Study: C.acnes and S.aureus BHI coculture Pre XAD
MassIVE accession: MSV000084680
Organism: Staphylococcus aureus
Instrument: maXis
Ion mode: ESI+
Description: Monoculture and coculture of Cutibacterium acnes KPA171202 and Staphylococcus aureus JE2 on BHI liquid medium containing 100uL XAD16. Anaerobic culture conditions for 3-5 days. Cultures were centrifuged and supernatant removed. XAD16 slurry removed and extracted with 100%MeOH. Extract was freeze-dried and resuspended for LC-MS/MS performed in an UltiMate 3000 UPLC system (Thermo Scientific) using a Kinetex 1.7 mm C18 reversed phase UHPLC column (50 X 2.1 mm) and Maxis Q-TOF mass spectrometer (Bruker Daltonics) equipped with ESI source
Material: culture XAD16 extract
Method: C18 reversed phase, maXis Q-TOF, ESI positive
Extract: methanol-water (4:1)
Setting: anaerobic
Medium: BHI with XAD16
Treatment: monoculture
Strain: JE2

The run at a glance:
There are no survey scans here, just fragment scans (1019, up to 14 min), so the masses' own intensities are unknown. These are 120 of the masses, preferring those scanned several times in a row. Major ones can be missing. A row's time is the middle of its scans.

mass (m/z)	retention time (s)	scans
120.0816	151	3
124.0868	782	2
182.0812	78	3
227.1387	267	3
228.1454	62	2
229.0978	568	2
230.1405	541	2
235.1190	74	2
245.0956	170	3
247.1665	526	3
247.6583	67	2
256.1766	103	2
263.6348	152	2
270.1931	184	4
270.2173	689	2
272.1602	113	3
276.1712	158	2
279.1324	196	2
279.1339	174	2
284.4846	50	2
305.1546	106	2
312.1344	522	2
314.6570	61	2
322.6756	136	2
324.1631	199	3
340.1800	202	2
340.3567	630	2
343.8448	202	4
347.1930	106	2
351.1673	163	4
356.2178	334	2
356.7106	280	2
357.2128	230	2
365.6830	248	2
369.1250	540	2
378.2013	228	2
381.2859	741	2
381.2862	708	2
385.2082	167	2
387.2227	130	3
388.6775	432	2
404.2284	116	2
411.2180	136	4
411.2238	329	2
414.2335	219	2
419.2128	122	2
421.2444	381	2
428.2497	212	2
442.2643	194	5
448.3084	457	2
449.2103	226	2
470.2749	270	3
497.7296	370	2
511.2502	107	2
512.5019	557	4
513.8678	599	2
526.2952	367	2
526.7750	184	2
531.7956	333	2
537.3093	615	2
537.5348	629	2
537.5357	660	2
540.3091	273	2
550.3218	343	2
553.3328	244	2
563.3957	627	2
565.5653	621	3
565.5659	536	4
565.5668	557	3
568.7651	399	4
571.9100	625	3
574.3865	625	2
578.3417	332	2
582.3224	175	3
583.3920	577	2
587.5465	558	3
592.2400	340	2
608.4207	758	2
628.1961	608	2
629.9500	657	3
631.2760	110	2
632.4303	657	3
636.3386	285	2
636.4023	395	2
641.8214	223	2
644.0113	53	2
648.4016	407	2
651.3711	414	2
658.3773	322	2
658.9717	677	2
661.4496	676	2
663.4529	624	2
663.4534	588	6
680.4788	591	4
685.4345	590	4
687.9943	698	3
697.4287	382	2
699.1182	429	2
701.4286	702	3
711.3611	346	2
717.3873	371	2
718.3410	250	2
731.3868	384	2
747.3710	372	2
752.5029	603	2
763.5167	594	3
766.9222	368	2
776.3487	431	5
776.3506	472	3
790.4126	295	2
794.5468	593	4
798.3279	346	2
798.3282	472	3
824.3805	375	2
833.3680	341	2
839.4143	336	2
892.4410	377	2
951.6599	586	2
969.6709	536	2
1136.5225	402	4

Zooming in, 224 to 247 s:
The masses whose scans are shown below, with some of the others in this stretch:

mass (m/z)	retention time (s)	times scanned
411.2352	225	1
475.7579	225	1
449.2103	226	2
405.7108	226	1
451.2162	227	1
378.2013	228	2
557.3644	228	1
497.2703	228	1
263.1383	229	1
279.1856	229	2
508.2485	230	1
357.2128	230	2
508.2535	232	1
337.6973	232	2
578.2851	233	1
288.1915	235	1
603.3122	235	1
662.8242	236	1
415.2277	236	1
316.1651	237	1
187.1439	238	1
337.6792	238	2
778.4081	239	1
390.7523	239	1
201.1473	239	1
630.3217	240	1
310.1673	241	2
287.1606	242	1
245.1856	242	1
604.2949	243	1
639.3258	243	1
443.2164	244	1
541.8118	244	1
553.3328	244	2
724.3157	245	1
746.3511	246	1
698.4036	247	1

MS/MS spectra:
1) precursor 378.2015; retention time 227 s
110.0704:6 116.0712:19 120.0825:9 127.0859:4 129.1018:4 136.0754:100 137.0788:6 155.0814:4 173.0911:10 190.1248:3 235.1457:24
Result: [M+H]+ of C19H27N3O5; probably Tyr-Val-Pro, CC(C)C(NC(=O)C(N)Cc1ccc(O)cc1)C(=O)N1CCCC1C(=O)O or a near isomer.
Peak assignments:
173.0911: C7H13N2O3+
155.0814: C7H11N2O2+
136.0754: C8H10NO+
129.1018: C6H13N2O+
127.0859: C6H11N2O+
116.0712: C5H10NO2+
110.0704: C5H8N3+

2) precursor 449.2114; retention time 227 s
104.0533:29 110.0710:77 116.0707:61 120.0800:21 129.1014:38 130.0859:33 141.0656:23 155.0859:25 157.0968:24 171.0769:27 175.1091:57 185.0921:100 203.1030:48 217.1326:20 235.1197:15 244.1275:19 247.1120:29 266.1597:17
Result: Small ions: 155.0859 C12H11+, 141.0656 C6H9N2O2+, 120.0800 C8H10N+, 116.0707 C5H10NO2+, 110.0710 C5H8N3+. Often a marker: 120.0800 (phenylalanine immonium), 110.0710 (histidine immonium); isomers are possible. Formula: undetermined. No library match.

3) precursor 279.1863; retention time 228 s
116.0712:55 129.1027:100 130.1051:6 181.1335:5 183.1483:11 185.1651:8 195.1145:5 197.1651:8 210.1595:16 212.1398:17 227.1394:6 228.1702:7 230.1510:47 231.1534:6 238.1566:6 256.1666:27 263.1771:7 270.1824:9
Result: Small ions: 129.1027 C6H13N2O+, 116.0712 C5H10NO2+. Formula: undetermined. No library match.

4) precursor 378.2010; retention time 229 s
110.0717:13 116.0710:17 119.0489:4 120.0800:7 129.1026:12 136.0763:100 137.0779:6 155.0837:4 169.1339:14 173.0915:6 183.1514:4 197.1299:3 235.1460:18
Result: [M+H]+ of C19H27N3O5; probably Tyr-Val-Pro, CC(C)C(NC(=O)C(N)Cc1ccc(O)cc1)C(=O)N1CCCC1C(=O)O or a near isomer.
Peak assignments:
173.0915: C7H13N2O3+
169.1339: C9H17N2O+
136.0763: C8H10NO+
129.1026: C6H13N2O+
120.0800: C8H10N+
119.0489: C8H7O+
116.0710: C5H10NO2+
110.0717: C5H8N3+

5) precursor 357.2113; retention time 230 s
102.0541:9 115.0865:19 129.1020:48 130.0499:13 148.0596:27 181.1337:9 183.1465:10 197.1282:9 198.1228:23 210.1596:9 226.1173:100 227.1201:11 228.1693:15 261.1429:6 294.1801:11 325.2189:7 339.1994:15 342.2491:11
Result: C16H29N4O5+; most likely C16H28N4O5 as [M+H]+. No structure assigned.

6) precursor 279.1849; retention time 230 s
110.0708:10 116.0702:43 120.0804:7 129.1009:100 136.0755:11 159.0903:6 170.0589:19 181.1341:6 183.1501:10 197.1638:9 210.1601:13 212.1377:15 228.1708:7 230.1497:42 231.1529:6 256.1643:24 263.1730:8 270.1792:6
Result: Small ions: 120.0804 C8H10N+, 116.0702 C5H10NO2+. Formula: undetermined. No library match.

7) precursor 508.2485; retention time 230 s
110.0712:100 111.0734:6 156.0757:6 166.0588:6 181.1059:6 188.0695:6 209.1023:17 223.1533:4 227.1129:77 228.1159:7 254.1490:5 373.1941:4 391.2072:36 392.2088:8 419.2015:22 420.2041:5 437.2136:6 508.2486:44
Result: C22H34N7O7+; most likely C22H33N7O7 as [M+H]+. No structure assigned.
Peak assignments:
508.2486: precursor
437.2136: C19H29N6O6+ (C3H5NO lost)
419.2015: C19H27N6O5+ (C3H7NO2 lost)
391.2072: C18H27N6O4+
254.1490: C12H20N3O3+
110.0712: C5H8N3+

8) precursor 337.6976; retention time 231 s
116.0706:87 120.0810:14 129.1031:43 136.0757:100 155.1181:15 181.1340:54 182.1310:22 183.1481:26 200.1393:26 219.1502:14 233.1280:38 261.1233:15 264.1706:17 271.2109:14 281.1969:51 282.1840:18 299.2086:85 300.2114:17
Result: Small ions: 136.0757 C8H10NO+, 129.1031 C6H13N2O+, 120.0810 C8H10N+, 116.0706 C5H10NO2+. Often a marker: 136.0757 (tyrosine immonium); isomers are possible. Formula: undetermined. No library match.

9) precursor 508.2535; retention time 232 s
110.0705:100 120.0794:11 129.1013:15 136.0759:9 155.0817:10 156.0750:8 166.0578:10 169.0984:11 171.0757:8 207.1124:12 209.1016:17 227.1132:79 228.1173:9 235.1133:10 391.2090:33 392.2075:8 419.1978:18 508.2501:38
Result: Tentative composition C22H34N7O7+. A better scan would help confirm this.
Peak assignments:
508.2501: precursor
391.2090: C18H27N6O4+
209.1016: C8H17O6+
207.1124: C11H15N2O2+
171.0757: C7H11N2O3+
155.0817: C7H11N2O2+
136.0759: C8H10NO+
110.0705: C5H8N3+

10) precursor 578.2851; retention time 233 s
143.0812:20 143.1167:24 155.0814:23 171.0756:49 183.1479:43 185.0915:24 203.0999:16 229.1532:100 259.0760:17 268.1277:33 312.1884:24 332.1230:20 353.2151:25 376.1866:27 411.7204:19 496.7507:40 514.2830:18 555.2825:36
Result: Small ions: 171.0756 C7H11N2O3+, 143.0812 C6H11N2O2+. Formula: undetermined. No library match.

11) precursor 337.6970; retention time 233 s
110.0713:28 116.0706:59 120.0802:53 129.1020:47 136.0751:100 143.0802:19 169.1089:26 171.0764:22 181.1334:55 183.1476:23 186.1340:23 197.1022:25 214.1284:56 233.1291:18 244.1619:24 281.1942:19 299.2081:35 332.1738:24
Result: Small ions: 120.0802 C8H10N+, 116.0706 C5H10NO2+, 110.0713 C5H8N3+. Often a marker: 120.0802 (phenylalanine immonium), 110.0713 (histidine immonium); isomers are possible. Formula: undetermined. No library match.

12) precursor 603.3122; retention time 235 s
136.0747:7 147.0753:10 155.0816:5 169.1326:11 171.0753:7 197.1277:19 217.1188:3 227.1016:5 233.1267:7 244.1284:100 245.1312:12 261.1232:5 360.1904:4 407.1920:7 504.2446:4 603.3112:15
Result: [M+H]+ of C29H42N6O8; probably CC(C)C(N)C(=O)N1CCCC1C(=O)NC(Cc1ccc(O)cc1)C(=O)N1CCCC1C(=O)NC(CCC(N)=O)C(=O)O or a near isomer. Likely class: Polypeptides.
Peak assignments:
603.3112: precursor
407.1920: C19H27N4O6+
261.1232: C14H17N2O3+
244.1284: C10H18N3O4+
197.1277: C10H17N2O2+
155.0816: C7H11N2O2+

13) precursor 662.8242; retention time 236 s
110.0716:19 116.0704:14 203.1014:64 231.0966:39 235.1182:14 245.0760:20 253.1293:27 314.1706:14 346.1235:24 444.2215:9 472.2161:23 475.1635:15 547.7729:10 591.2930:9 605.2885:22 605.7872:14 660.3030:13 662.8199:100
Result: Small ions: 116.0704 C5H10NO2+. Formula: undetermined. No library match.

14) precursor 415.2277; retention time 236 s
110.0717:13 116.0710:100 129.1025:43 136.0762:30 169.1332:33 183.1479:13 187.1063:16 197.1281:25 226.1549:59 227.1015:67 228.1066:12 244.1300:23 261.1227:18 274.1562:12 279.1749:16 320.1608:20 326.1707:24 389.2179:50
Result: Small ions: 136.0762 C8H10NO+, 129.1025 C6H13N2O+, 116.0710 C5H10NO2+. Often a marker: 136.0762 (tyrosine immonium); isomers are possible. Formula: undetermined. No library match.

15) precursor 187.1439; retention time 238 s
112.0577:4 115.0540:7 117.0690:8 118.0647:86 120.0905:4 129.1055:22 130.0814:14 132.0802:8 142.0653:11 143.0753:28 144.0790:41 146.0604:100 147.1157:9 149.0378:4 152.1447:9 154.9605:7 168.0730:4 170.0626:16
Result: Formula: undetermined. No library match.

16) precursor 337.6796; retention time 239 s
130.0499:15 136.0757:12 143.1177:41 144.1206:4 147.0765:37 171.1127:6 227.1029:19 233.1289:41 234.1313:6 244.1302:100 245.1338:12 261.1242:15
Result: Small ions: 136.0757 C8H10NO+, 130.0499 C5H8NO3+. Formula: undetermined. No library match.

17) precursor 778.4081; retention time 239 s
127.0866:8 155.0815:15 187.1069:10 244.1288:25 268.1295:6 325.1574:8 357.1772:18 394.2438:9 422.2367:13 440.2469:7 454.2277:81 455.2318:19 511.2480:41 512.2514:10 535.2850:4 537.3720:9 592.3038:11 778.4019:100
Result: Small ions: 155.0815 C7H11N2O2+, 127.0866 C6H11N2O+. Formula: undetermined. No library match.

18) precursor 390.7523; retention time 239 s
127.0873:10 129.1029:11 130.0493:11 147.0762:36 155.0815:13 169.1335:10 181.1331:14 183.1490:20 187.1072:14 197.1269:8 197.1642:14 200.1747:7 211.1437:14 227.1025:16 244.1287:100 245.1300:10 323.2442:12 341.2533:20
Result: Small ions: 155.0815 C7H11N2O2+, 147.0762 C5H11N2O3+, 130.0493 C5H8NO3+, 129.1029 C6H13N2O+, 127.0873 C6H11N2O+. Formula: undetermined. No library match.

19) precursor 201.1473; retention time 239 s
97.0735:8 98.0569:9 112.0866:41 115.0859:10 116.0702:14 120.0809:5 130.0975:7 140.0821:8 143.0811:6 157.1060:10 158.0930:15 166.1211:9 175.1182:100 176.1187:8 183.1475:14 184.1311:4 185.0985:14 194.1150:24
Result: Small ions: 143.0811 C6H11N2O2+, 130.0975 C5H12N3O+, 112.0866 C5H10N3+. Formula: undetermined. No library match.

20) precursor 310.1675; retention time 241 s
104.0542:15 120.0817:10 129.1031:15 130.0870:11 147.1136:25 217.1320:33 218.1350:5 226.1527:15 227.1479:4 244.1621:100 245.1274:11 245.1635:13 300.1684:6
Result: Small ions: 130.0870 C6H12NO2+, 129.1031 C6H13N2O+. Formula: undetermined. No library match.

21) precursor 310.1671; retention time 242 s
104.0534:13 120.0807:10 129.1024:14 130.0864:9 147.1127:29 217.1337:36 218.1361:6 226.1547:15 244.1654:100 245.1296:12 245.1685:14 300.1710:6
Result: Small ions: 130.0864 C6H12NO2+, 129.1024 C6H13N2O+, 120.0807 C8H10N+. Formula: undetermined. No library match.

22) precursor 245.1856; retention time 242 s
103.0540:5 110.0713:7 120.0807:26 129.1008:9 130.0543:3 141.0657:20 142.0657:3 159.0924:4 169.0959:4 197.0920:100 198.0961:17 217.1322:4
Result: Formula: undetermined. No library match.

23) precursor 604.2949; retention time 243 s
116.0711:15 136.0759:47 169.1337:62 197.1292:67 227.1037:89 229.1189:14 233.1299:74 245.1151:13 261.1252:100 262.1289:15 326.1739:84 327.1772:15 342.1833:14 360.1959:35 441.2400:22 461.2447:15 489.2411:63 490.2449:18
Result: [M+H]+ of C29H41N5O9; probably beta-casochemotide-1, CC(C)C(NC(=O)C1CCCN1C(=O)C(N)Cc1ccc(O)cc1)C(=O)NC(CCC(=O)O)C(=O)N1CCCC1C(=O)O or a near isomer.
Peak assignments:
489.2411: C20H35N5O9+•
461.2447: C28H33N2O4+
441.2400: C25H33N2O5+
342.1833: C21H26O4+•
261.1252: C17H15N3+•
245.1151: C13H15N3O2+•
229.1189: C10H17N2O4+
227.1037: C10H15N2O4+
197.1292: C10H17N2O2+
169.1337: C9H17N2O+
136.0759: C8H10NO+
116.0711: C5H10NO2+

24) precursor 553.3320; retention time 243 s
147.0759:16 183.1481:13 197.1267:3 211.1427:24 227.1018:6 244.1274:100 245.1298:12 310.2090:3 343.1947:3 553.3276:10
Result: [M+H]+ of C26H44N6O7; a weak lead is CC(C)CC(N)C(=O)N1CCCC1C(=O)NC(C(=O)N1CCCC1C(=O)NC(CCC(N)=O)C(=O)O)C(C)C or something close to it.
Peak assignments:
244.1274: C8H16N6O3+•
227.1018: C10H15N2O4+
211.1427: C9H17N5O+•
147.0759: C5H11N2O3+

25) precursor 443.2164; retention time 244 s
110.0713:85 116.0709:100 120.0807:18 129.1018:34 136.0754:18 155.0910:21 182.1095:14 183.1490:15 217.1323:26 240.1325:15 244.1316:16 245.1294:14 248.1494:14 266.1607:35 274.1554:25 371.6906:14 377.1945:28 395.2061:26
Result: Small ions: 120.0807 C8H10N+, 116.0709 C5H10NO2+, 110.0713 C5H8N3+. Often a marker: 120.0807 (phenylalanine immonium), 110.0713 (histidine immonium); isomers are possible. Formula: undetermined. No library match.

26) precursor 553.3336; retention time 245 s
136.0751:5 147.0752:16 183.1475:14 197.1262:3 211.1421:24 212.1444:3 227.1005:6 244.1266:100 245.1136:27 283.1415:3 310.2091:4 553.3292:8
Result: [M+H]+ of C26H44N6O7; a weak lead is CC(C)CC(N)C(=O)N1CCCC1C(=O)NC(C(=O)N1CCCC1C(=O)NC(CCC(N)=O)C(=O)O)C(C)C or something close to it.
Peak assignments:
553.3292: precursor
244.1266: C8H16N6O3+•
211.1421: C9H17N5O+•
136.0751: C8H10NO+

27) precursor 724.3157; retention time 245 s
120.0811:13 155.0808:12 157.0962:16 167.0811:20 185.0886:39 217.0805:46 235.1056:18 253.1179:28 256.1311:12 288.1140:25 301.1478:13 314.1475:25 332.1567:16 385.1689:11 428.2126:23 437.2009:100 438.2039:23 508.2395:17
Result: C31H46N7O13+; most likely C31H45N7O13 as [M+H]+. No structure assigned. Likely class: Polypeptides.
Chance of each structure for C31H45N7O13 [M+H]+:
CC(NC(=O)C(CCC(=O)O)NC(=O)C(N)CO)C(=O)N1CCCC1C(=O)NC(CO)C(=O)NC(Cc1ccccc1)C(=O)NC(CO)C(=O)O (in silico), p=0.16
CC(NC(=O)C(CO)NC(=O)C(N)CCC(=O)O)C(=O)N1CCCC1C(=O)NC(CO)C(=O)NC(Cc1ccccc1)C(=O)NC(CO)C(=O)O (in silico), p=0.04
not listed, p=0.80
Peak assignments:
256.1311: C12H14N7+
253.1179: C12H17N2O4+
217.0805: C6H11N5O4+•
167.0811: C8H11N2O2+
155.0808: C7H11N2O2+
120.0811: C8H10N+

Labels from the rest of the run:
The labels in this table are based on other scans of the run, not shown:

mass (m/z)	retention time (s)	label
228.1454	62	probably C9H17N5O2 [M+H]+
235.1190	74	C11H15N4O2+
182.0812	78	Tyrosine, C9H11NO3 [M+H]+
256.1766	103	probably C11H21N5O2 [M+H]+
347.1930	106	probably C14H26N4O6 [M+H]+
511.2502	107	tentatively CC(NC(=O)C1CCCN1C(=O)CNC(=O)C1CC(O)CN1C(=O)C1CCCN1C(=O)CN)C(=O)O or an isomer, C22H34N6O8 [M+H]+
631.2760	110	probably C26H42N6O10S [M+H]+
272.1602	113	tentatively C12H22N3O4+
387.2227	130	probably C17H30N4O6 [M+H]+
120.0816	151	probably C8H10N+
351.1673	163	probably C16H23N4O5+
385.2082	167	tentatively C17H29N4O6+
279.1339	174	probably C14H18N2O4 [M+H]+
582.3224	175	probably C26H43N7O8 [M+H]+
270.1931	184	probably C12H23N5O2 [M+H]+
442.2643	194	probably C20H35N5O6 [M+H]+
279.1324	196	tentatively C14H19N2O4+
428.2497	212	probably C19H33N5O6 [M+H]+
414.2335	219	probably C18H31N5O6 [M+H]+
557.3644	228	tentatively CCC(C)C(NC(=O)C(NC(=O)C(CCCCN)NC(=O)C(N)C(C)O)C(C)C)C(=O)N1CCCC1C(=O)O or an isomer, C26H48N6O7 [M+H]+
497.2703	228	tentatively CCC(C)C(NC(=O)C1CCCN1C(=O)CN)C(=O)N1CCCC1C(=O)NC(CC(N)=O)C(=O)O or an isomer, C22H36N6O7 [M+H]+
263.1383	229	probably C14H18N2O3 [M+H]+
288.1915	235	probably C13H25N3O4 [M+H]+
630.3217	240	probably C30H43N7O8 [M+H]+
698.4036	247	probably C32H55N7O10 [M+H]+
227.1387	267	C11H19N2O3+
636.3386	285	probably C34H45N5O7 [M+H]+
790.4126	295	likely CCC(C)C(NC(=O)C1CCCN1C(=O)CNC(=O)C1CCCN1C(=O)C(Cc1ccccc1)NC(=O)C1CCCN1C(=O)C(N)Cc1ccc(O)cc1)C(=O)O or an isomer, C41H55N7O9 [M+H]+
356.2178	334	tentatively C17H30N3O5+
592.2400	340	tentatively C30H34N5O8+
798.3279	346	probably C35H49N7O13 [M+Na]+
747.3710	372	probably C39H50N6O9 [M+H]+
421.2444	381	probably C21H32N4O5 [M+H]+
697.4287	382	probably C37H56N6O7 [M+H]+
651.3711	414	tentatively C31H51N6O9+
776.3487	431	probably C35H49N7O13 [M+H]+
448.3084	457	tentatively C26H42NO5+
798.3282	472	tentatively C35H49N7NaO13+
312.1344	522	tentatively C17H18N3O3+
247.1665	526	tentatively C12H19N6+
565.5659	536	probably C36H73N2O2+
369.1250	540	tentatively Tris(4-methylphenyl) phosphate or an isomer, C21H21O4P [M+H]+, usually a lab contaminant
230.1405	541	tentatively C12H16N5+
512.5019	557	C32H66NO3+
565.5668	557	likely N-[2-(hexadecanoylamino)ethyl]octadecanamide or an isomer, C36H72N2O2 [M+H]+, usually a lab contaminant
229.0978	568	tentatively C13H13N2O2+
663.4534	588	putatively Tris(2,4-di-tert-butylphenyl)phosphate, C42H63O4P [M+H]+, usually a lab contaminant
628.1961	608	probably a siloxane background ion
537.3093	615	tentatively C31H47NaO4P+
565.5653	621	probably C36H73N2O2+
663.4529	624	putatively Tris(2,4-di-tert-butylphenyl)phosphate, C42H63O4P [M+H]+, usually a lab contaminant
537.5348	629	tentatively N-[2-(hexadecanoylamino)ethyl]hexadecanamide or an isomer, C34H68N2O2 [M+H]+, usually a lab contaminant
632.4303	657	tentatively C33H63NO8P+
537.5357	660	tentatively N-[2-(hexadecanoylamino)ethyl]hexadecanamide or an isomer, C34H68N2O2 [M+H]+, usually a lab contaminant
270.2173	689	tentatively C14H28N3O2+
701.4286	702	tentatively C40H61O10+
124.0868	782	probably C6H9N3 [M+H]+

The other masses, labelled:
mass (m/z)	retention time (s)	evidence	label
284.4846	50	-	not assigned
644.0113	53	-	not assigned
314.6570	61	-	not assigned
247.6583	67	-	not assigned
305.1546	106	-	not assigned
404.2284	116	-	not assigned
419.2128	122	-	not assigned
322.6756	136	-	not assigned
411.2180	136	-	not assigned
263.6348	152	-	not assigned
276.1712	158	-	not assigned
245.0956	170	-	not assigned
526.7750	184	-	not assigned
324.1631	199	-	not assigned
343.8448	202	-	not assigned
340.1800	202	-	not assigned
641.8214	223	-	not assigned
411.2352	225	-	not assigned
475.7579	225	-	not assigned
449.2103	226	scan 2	not assigned
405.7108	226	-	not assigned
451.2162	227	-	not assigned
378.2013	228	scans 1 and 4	likely Tyr-Val-Pro or an isomer, C19H27N3O5 [M+H]+
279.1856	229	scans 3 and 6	not assigned
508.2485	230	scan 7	probably C22H33N7O7 [M+H]+
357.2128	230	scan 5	probably C16H28N4O5 [M+H]+
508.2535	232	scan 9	tentatively C22H34N7O7+
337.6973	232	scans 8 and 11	not assigned
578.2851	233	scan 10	not assigned
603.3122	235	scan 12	likely CC(C)C(N)C(=O)N1CCCC1C(=O)NC(Cc1ccc(O)cc1)C(=O)N1CCCC1C(=O)NC(CCC(N)=O)C(=O)O or an isomer, C29H42N6O8 [M+H]+
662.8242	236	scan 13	not assigned
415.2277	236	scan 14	not assigned
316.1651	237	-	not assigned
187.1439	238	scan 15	not assigned
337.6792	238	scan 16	not assigned
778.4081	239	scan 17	not assigned
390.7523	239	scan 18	not assigned
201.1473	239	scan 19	not assigned
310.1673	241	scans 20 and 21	not assigned
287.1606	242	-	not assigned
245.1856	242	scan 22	not assigned
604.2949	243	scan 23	likely beta-casochemotide-1 or an isomer, C29H41N5O9 [M+H]+
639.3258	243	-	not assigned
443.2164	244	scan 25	not assigned
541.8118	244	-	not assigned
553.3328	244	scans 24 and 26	tentatively CC(C)CC(N)C(=O)N1CCCC1C(=O)NC(C(=O)N1CCCC1C(=O)NC(CCC(N)=O)C(=O)O)C(C)C or an isomer, C26H44N6O7 [M+H]+
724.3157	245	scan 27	probably C31H45N7O13 [M+H]+
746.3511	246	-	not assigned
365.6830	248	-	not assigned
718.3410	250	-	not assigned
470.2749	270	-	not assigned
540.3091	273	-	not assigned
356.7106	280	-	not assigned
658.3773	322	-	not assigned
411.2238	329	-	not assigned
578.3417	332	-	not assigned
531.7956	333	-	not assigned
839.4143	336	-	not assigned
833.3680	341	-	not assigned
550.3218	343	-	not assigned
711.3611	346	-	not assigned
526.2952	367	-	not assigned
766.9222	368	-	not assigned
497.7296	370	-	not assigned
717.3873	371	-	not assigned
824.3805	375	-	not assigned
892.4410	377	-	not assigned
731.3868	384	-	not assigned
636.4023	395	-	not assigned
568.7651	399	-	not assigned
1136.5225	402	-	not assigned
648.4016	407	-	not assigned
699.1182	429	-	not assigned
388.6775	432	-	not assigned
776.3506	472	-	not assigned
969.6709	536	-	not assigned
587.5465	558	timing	probably [M+Na]+ of the molecule that gives 565.5668 (likely N-[2-(hexadecanoylamino)ethyl]octadecanamide or an isomer), usually a lab contaminant
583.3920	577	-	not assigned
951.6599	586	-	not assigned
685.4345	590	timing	probably [M+Na]+ of the molecule that gives 663.4534 (putatively Tris(2,4-di-tert-butylphenyl)phosphate), usually a lab contaminant
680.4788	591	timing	probably [M+NH4]+ of the molecule that gives 663.4534 (putatively Tris(2,4-di-tert-butylphenyl)phosphate), usually a lab contaminant
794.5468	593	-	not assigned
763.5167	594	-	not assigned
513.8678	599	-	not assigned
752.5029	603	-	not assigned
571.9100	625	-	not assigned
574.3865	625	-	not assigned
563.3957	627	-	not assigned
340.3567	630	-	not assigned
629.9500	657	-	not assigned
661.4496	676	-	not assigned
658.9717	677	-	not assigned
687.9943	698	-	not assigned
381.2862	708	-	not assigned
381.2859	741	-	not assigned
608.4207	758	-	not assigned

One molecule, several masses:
- At 557 s, 2 masses probably come from one molecule, likely N-[2-(hexadecanoylamino)ethyl]octadecanamide or an isomer (C36H72N2O2), usually a lab contaminant: 565.5668 [M+H]+ and 587.5465 [M+Na]+.
- At 588 s, 3 masses probably come from one molecule, putatively Tris(2,4-di-tert-butylphenyl)phosphate (C42H63O4P), usually a lab contaminant: 663.4534 [M+H]+, 685.4345 [M+Na]+ and 680.4788 [M+NH4]+.